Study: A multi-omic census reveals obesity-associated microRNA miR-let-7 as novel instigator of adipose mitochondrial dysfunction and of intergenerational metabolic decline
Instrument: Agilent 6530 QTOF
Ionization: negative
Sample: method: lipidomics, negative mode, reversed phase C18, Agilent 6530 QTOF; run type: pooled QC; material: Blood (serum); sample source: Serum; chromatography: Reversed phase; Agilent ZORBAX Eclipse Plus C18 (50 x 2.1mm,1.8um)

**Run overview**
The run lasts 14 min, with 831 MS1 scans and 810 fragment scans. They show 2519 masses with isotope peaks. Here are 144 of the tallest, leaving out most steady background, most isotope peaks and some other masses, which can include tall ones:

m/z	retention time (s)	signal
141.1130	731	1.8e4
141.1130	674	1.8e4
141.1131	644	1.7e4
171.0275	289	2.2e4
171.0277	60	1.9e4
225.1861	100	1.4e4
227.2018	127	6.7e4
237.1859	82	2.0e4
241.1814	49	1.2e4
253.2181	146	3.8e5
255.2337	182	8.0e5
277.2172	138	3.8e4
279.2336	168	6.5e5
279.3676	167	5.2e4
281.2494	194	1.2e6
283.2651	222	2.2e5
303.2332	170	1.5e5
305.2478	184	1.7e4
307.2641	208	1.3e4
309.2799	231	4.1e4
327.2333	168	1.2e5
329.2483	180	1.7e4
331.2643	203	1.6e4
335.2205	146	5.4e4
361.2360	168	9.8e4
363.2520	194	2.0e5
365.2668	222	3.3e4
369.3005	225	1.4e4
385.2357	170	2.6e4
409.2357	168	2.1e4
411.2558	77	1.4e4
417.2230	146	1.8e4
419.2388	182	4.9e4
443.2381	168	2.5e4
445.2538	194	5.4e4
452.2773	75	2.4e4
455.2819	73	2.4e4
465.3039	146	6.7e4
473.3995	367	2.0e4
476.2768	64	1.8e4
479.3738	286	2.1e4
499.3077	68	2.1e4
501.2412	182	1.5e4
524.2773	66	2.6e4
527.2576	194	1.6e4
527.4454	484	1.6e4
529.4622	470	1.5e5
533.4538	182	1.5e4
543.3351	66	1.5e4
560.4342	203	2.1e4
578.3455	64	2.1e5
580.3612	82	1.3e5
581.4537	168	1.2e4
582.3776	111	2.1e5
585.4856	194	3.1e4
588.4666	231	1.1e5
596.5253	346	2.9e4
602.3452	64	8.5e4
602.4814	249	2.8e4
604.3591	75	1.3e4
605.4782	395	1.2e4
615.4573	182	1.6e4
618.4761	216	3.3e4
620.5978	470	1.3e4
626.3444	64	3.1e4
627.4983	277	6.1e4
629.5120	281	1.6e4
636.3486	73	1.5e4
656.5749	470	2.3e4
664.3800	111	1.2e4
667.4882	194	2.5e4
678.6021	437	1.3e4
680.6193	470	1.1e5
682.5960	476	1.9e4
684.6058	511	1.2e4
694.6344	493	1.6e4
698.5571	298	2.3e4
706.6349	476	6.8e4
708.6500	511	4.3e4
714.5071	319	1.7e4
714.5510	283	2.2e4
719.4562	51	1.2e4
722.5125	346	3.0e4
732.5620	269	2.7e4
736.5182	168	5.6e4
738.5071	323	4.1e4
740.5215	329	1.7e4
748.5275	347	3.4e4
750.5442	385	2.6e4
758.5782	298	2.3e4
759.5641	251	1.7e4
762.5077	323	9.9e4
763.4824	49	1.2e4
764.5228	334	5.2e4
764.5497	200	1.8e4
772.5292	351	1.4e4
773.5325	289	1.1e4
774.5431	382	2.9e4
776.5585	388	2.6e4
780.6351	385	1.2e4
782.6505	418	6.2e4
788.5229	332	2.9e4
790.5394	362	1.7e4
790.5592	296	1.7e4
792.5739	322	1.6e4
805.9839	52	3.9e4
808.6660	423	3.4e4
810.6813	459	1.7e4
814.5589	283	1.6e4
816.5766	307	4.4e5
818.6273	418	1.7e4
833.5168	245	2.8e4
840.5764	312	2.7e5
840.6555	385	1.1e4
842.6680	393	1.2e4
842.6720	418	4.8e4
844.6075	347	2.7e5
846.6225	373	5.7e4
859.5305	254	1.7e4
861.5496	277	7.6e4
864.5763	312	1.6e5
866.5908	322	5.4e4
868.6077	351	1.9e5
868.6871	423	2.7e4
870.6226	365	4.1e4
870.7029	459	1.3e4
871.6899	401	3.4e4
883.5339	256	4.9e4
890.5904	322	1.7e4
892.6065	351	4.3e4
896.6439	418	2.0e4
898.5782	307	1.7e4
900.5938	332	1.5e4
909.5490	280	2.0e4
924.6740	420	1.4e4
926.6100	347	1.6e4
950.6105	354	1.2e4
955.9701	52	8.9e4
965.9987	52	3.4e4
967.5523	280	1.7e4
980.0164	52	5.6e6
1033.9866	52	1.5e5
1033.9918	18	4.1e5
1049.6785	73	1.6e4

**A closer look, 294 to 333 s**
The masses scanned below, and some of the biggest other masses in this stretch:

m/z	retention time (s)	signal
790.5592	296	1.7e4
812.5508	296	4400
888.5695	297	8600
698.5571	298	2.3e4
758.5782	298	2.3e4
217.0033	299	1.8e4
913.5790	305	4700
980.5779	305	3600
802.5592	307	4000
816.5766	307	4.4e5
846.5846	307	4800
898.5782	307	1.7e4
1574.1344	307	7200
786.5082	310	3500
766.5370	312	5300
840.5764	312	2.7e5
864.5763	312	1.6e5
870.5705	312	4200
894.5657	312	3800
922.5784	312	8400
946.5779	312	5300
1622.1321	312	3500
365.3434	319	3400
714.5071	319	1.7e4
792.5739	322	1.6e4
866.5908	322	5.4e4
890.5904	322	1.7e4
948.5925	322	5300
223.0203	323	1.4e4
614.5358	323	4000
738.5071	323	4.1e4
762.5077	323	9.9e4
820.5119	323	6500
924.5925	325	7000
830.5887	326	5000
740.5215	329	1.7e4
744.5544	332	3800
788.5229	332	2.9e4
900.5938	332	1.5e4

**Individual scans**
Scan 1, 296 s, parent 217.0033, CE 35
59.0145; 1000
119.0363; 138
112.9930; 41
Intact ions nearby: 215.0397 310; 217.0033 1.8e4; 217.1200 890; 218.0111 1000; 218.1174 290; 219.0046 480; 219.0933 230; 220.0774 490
By mass alone: 59.0145 C2H3O2-. Tentative formulas, best first: C4H11O6P2- 0.56; C5H5N4O4S- 0.31. The first would be C4H12O6P2 as [M-H]-. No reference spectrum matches.

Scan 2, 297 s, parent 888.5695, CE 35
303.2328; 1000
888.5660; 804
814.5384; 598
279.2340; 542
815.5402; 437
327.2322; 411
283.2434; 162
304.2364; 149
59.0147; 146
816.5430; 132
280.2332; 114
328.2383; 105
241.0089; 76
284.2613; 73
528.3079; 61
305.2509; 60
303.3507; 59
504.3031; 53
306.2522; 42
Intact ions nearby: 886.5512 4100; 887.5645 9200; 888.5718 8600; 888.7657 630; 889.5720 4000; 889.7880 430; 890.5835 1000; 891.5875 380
Lipid PI 38:3 (C47H85O13P, [M-H]-); chains and positions are not fixed. What was isolated is the M+1 isotope of that ion.

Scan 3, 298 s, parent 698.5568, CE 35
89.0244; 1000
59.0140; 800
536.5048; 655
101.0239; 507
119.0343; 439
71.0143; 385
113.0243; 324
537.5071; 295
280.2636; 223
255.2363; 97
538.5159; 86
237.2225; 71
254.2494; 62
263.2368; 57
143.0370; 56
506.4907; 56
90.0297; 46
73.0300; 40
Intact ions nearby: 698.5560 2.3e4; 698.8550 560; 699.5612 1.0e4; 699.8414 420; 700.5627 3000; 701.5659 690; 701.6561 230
The ion is C40H76NO8-. Class: Sphingolipids.
Annotated peaks: 59.0140 = C2H3O2-; 71.0143 = C3H3O2-; 73.0300 = C3H5O2-; 89.0244 = C3H5O3-; 101.0239 = C4H5O3-; 113.0243 = C5H5O3-; 119.0343 = C4H7O4-; 237.2225 = C16H29O-; 254.2494 = C16H32NO-; 263.2368 = C18H31O-; 280.2636 = C18H34NO-; 536.5048 = C34H66NO3-

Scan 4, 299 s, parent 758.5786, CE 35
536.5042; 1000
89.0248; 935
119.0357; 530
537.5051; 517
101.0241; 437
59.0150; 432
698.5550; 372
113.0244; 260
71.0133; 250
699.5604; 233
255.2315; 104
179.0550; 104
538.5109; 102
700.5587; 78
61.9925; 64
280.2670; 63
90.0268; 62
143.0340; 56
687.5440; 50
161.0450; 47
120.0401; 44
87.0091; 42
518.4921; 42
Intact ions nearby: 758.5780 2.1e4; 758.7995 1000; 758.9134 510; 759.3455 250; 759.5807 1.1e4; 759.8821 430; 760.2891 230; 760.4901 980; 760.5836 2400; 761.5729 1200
Elutes with scan 3, and together they fit one molecule, C40H77NO8, as [M-H]- there and [M+CH3COO]- here. So this ion is probably C42H80NO10-.
Annotated peaks: 71.0133 = C3H3O2-; 87.0091 = C3H3O3-; 89.0248 = C3H5O3-; 101.0241 = C4H5O3-; 113.0244 = C5H5O3-; 119.0357 = C4H7O4-; 143.0340 = C6H7O4-; 161.0450 = C6H9O5-; 518.4921 = C34H64NO2-; 536.5042 = C34H66NO3-; 698.5550 = C40H76NO8- (loss of C2H4O2)

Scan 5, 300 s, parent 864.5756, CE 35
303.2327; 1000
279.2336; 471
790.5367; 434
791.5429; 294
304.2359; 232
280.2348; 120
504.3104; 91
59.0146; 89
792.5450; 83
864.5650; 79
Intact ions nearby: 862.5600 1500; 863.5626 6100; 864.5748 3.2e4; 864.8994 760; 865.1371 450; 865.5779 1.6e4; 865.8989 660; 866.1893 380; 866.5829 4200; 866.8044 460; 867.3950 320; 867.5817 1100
Level 3: PC 18:2_20:4 | C46H80NO8P | [M+CH3COO]-.
Annotated peaks: 59.0146 = C2H3O2-; 279.2336 = C18H31O2-; 303.2327 = C20H31O2-; 504.3104 = C25H47NO7P-; 790.5367 = C45H77NO8P- (loss of C3H6O2)

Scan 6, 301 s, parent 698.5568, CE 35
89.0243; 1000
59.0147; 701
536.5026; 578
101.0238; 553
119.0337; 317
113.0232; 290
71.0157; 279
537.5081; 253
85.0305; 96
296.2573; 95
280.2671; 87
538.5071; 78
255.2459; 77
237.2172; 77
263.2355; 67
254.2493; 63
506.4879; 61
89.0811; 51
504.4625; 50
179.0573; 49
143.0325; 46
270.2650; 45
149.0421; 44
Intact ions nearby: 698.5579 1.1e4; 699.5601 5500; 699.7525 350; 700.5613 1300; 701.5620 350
Ion formula probably C40H76NO8-. This ion alone may not settle the call.
Annotated peaks: 59.0147 = C2H3O2-; 89.0243 = C3H5O3-; 101.0238 = C4H5O3-; 254.2493 = C16H32NO-; 504.4625 = C29H62NO5-; 536.5026 = C34H66NO3-

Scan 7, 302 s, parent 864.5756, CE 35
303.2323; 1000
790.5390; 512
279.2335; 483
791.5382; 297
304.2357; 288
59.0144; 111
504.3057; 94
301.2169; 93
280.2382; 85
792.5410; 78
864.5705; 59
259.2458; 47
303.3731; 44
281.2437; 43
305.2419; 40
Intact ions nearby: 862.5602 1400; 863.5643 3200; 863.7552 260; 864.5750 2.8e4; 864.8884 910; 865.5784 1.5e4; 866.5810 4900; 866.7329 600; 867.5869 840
PC 18:2_20:4, C46H80NO8P, [M+CH3COO]-; phosphatidylcholine by its class-specific fragments.
Annotated peaks: 59.0144 = C2H3O2-; 279.2335 = C18H31O2-; 301.2169 = C20H29O2-; 303.2323 = C20H31O2-; 790.5390 = C45H77NO8P- (loss of C3H6O2); 864.5705 = precursor

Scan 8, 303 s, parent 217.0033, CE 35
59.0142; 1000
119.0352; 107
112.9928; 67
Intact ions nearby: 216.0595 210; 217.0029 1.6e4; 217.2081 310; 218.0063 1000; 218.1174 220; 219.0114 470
By mass alone: 59.0142 C2H3O2-. Tentative formulas, best first: C4H11O6P2- 0.68; C5H5N4O4S- 0.19. The first would be C4H12O6P2 as [M-H]-. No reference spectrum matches.

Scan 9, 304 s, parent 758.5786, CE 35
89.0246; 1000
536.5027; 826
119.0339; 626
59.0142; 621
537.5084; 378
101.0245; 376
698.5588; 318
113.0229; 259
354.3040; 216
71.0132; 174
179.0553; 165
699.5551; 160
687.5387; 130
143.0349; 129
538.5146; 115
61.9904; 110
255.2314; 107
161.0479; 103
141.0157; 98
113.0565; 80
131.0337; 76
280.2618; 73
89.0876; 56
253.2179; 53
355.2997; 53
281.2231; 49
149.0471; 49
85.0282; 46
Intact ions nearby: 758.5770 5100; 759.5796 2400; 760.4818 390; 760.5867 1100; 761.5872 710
Appears at about the same time as scan 3, and together they fit one molecule, C40H77NO8, as [M-H]- there and [M+CH3COO]- here. That would make the ion C42H80NO10-.
Annotated peaks: 59.0142 = C2H3O2-; 71.0132 = C3H3O2-; 89.0246 = C3H5O3-; 101.0245 = C4H5O3-; 143.0349 = C6H7O4-; 161.0479 = C9H7NO2-•; 179.0553 = C6H11O6-; 253.2179 = C16H29O2-; 355.2997 = C25H39O-; 536.5027 = C34H66NO3-; 687.5387 = C39H75O9- (loss of C3H5NO); 698.5588 = C40H76NO8- (loss of C2H4O2)

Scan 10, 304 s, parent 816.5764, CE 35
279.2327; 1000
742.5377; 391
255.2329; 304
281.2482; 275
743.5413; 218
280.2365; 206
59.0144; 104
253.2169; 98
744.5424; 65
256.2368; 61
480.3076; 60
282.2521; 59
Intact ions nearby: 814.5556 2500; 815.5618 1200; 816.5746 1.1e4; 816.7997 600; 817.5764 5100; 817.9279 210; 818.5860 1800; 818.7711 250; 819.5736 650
Lipid: PC 16:0_18:2 (C42H80NO8P, [M+CH3COO]-).
Annotated peaks: 59.0144 = C2H3O2-; 253.2169 = C16H29O2-; 255.2329 = C16H31O2-; 279.2327 = C18H31O2-; 281.2482 = C18H33O2-; 480.3076 = C23H47NO7P-; 742.5377 = C41H77NO8P- (loss of C3H6O2)

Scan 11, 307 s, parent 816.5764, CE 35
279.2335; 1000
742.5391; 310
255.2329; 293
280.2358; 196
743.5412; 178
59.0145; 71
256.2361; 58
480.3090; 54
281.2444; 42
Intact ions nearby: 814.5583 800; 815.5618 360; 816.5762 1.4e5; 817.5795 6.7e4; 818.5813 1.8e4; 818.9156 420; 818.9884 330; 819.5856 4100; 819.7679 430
phosphatidylcholine; PC 16:0_18:2; C42H80NO8P; [M+CH3COO]-.
Annotated peaks: 59.0145 = C2H3O2-; 255.2329 = C16H31O2-; 279.2335 = C18H31O2-; 480.3090 = C23H47NO7P-; 742.5391 = C41H77NO8P- (loss of C3H6O2)

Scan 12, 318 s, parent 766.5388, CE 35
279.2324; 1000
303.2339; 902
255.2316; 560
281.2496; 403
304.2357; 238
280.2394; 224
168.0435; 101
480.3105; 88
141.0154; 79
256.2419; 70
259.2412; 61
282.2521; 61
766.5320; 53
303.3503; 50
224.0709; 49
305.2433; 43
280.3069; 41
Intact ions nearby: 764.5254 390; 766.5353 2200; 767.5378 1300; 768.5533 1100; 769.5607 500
Ion C43H77NO8P-, likely [M-H]- of C43H78NO8P; structure open. Class: Glycerophospholipids.
Annotated peaks: 168.0435 = C4H11NO4P-; 224.0709 = C14H10NO2-; 279.2324 = C18H31O2-; 281.2496 = C18H33O2-; 303.2339 = C20H31O2-; 480.3105 = C23H47NO7P-; 766.5320 = precursor

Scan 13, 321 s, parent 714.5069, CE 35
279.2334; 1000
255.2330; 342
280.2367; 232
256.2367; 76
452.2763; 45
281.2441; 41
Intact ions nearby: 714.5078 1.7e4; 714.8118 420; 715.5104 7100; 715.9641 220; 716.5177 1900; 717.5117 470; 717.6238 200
phosphatidylethanolamine; PE 16:0_18:2; C39H74NO8P; [M-H]-.
Annotated peaks: 255.2330 = C16H31O2-; 279.2334 = C18H31O2-; 452.2763 = C21H43NO7P-

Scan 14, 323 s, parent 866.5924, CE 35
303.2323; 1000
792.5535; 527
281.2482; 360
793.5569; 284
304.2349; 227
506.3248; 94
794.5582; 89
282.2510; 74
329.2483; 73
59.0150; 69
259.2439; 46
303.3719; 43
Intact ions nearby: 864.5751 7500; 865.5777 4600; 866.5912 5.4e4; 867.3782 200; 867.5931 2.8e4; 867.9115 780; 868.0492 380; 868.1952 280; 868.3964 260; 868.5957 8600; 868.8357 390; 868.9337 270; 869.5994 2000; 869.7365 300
Level 3: PC 18:1_20:4 | C46H82NO8P | [M+CH3COO]-.
Annotated peaks: 259.2439 = C19H31-; 281.2482 = C18H33O2-; 303.2323 = C20H31O2-; 329.2483 = C22H33O2-; 506.3248 = C25H49NO7P-; 792.5535 = C45H79NO8P- (loss of C3H6O2)

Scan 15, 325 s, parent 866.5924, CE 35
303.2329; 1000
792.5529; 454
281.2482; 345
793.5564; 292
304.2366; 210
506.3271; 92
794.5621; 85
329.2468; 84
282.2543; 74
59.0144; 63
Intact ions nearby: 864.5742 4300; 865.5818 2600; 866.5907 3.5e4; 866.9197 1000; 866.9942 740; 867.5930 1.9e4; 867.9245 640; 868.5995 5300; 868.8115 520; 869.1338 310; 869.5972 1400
The fragments point to phosphatidylcholine: PC 18:1_20:4, C46H82NO8P, [M+CH3COO]-.
Annotated peaks: 59.0144 = C2H3O2-; 281.2482 = C18H33O2-; 303.2329 = C20H31O2-; 506.3271 = C25H49NO7P-; 792.5529 = C45H79NO8P- (loss of C3H6O2)

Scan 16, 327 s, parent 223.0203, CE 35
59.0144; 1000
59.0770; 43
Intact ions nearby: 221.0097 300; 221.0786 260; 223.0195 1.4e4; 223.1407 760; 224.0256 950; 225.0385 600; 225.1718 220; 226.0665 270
Tentative formulas, best first: C5H7N2O8- 0.40; C7H12O4PS- 0.16. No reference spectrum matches.

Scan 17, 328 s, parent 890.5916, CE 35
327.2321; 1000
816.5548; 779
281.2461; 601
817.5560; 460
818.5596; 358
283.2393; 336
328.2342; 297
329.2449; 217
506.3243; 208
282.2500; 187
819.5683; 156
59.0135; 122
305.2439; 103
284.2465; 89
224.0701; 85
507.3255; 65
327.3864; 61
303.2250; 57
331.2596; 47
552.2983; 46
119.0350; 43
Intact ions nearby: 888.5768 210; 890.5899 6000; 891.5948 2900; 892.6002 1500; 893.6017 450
Ion formula probably C50H85NO10P-. The call may need more than this one scan.

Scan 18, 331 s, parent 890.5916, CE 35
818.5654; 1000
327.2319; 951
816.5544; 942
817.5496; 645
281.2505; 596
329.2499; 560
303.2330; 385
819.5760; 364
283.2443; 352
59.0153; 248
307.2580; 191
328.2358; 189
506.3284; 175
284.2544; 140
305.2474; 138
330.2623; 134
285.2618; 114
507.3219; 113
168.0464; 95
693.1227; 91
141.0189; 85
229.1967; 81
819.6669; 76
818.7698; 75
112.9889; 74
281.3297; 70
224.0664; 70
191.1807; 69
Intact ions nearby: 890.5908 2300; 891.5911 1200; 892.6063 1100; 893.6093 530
The fragments point to phosphatidylcholine: PC 18:1_22:6, C48H82NO8P, [M+CH3COO]-.
Annotated peaks: 112.9889 = C4HO4-; 191.1807 = C14H23-; 229.1967 = C17H25-; 283.2443 = C21H31-; 303.2330 = C20H31O2-; 305.2474 = C20H33O2-; 329.2499 = C22H33O2-; 506.3284 = C32H44NO4-; 507.3219 = C29H48O5P-; 816.5544 = C47H79NO8P- (loss of C3H6O2); 819.5760 = C47H82NO8P-•

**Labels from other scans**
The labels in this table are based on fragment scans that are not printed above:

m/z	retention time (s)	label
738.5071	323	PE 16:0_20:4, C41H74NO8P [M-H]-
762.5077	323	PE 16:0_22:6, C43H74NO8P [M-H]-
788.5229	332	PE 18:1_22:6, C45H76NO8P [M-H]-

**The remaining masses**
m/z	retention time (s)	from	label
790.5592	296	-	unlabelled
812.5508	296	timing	probably [M+CF3COO]- of the molecule that gives 698.5571 (C40H77NO8)
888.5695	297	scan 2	perhaps an isotope peak of C47H84O13P-
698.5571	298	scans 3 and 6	C40H76NO8-, which with 758.5782 and 812.5508 fits [M-H]- of C40H77NO8
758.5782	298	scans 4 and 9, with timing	probably [M+CH3COO]- of the molecule that gives 698.5571 (C40H77NO8)
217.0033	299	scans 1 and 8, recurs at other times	unlabelled (perhaps background, or a peak's tail)
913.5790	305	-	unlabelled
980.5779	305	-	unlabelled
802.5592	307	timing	probably [M+HCOO]- of the molecule that gives 816.5766 (PC 16:0_18:2)
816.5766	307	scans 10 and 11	PC 16:0_18:2, C42H80NO8P [M+CH3COO]-
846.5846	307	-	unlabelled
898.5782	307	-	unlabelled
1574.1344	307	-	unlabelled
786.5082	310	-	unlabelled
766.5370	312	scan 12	probably C43H78NO8P [M-H]-
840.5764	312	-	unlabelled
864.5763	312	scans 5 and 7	PC 18:2_20:4, C46H80NO8P [M+CH3COO]-
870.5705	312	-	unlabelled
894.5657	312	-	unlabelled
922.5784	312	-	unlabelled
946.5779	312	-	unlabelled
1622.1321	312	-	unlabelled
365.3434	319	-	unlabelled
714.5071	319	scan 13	PE 16:0_18:2, C39H74NO8P [M-H]-
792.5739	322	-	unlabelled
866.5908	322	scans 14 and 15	PC 18:1_20:4, C46H82NO8P [M+CH3COO]-
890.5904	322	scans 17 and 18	PC 18:1_22:6, C48H82NO8P [M+CH3COO]-
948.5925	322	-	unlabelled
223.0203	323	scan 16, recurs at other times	unlabelled (perhaps background, or a peak's tail)
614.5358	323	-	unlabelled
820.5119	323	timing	probably [M-H+CH3COONa]- of the molecule that gives 738.5071 (PE 16:0_20:4)
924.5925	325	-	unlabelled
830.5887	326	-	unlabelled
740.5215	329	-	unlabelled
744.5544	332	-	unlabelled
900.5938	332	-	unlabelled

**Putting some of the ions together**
- At 298 s, 3 masses probably come from one molecule, C40H77NO8: 698.5571 [M-H]-, 758.5782 [M+CH3COO]- and 812.5508 [M+CF3COO]-.
- At 307 s, 2 masses probably come from one molecule, PC 16:0_18:2 (C42H80NO8P): 816.5766 [M+CH3COO]- and 802.5592 [M+HCOO]-.
- At 323 s, 2 masses probably come from one molecule, PE 16:0_20:4 (C41H74NO8P): 738.5071 [M-H]- and 820.5119 [M-H+CH3COONa]-.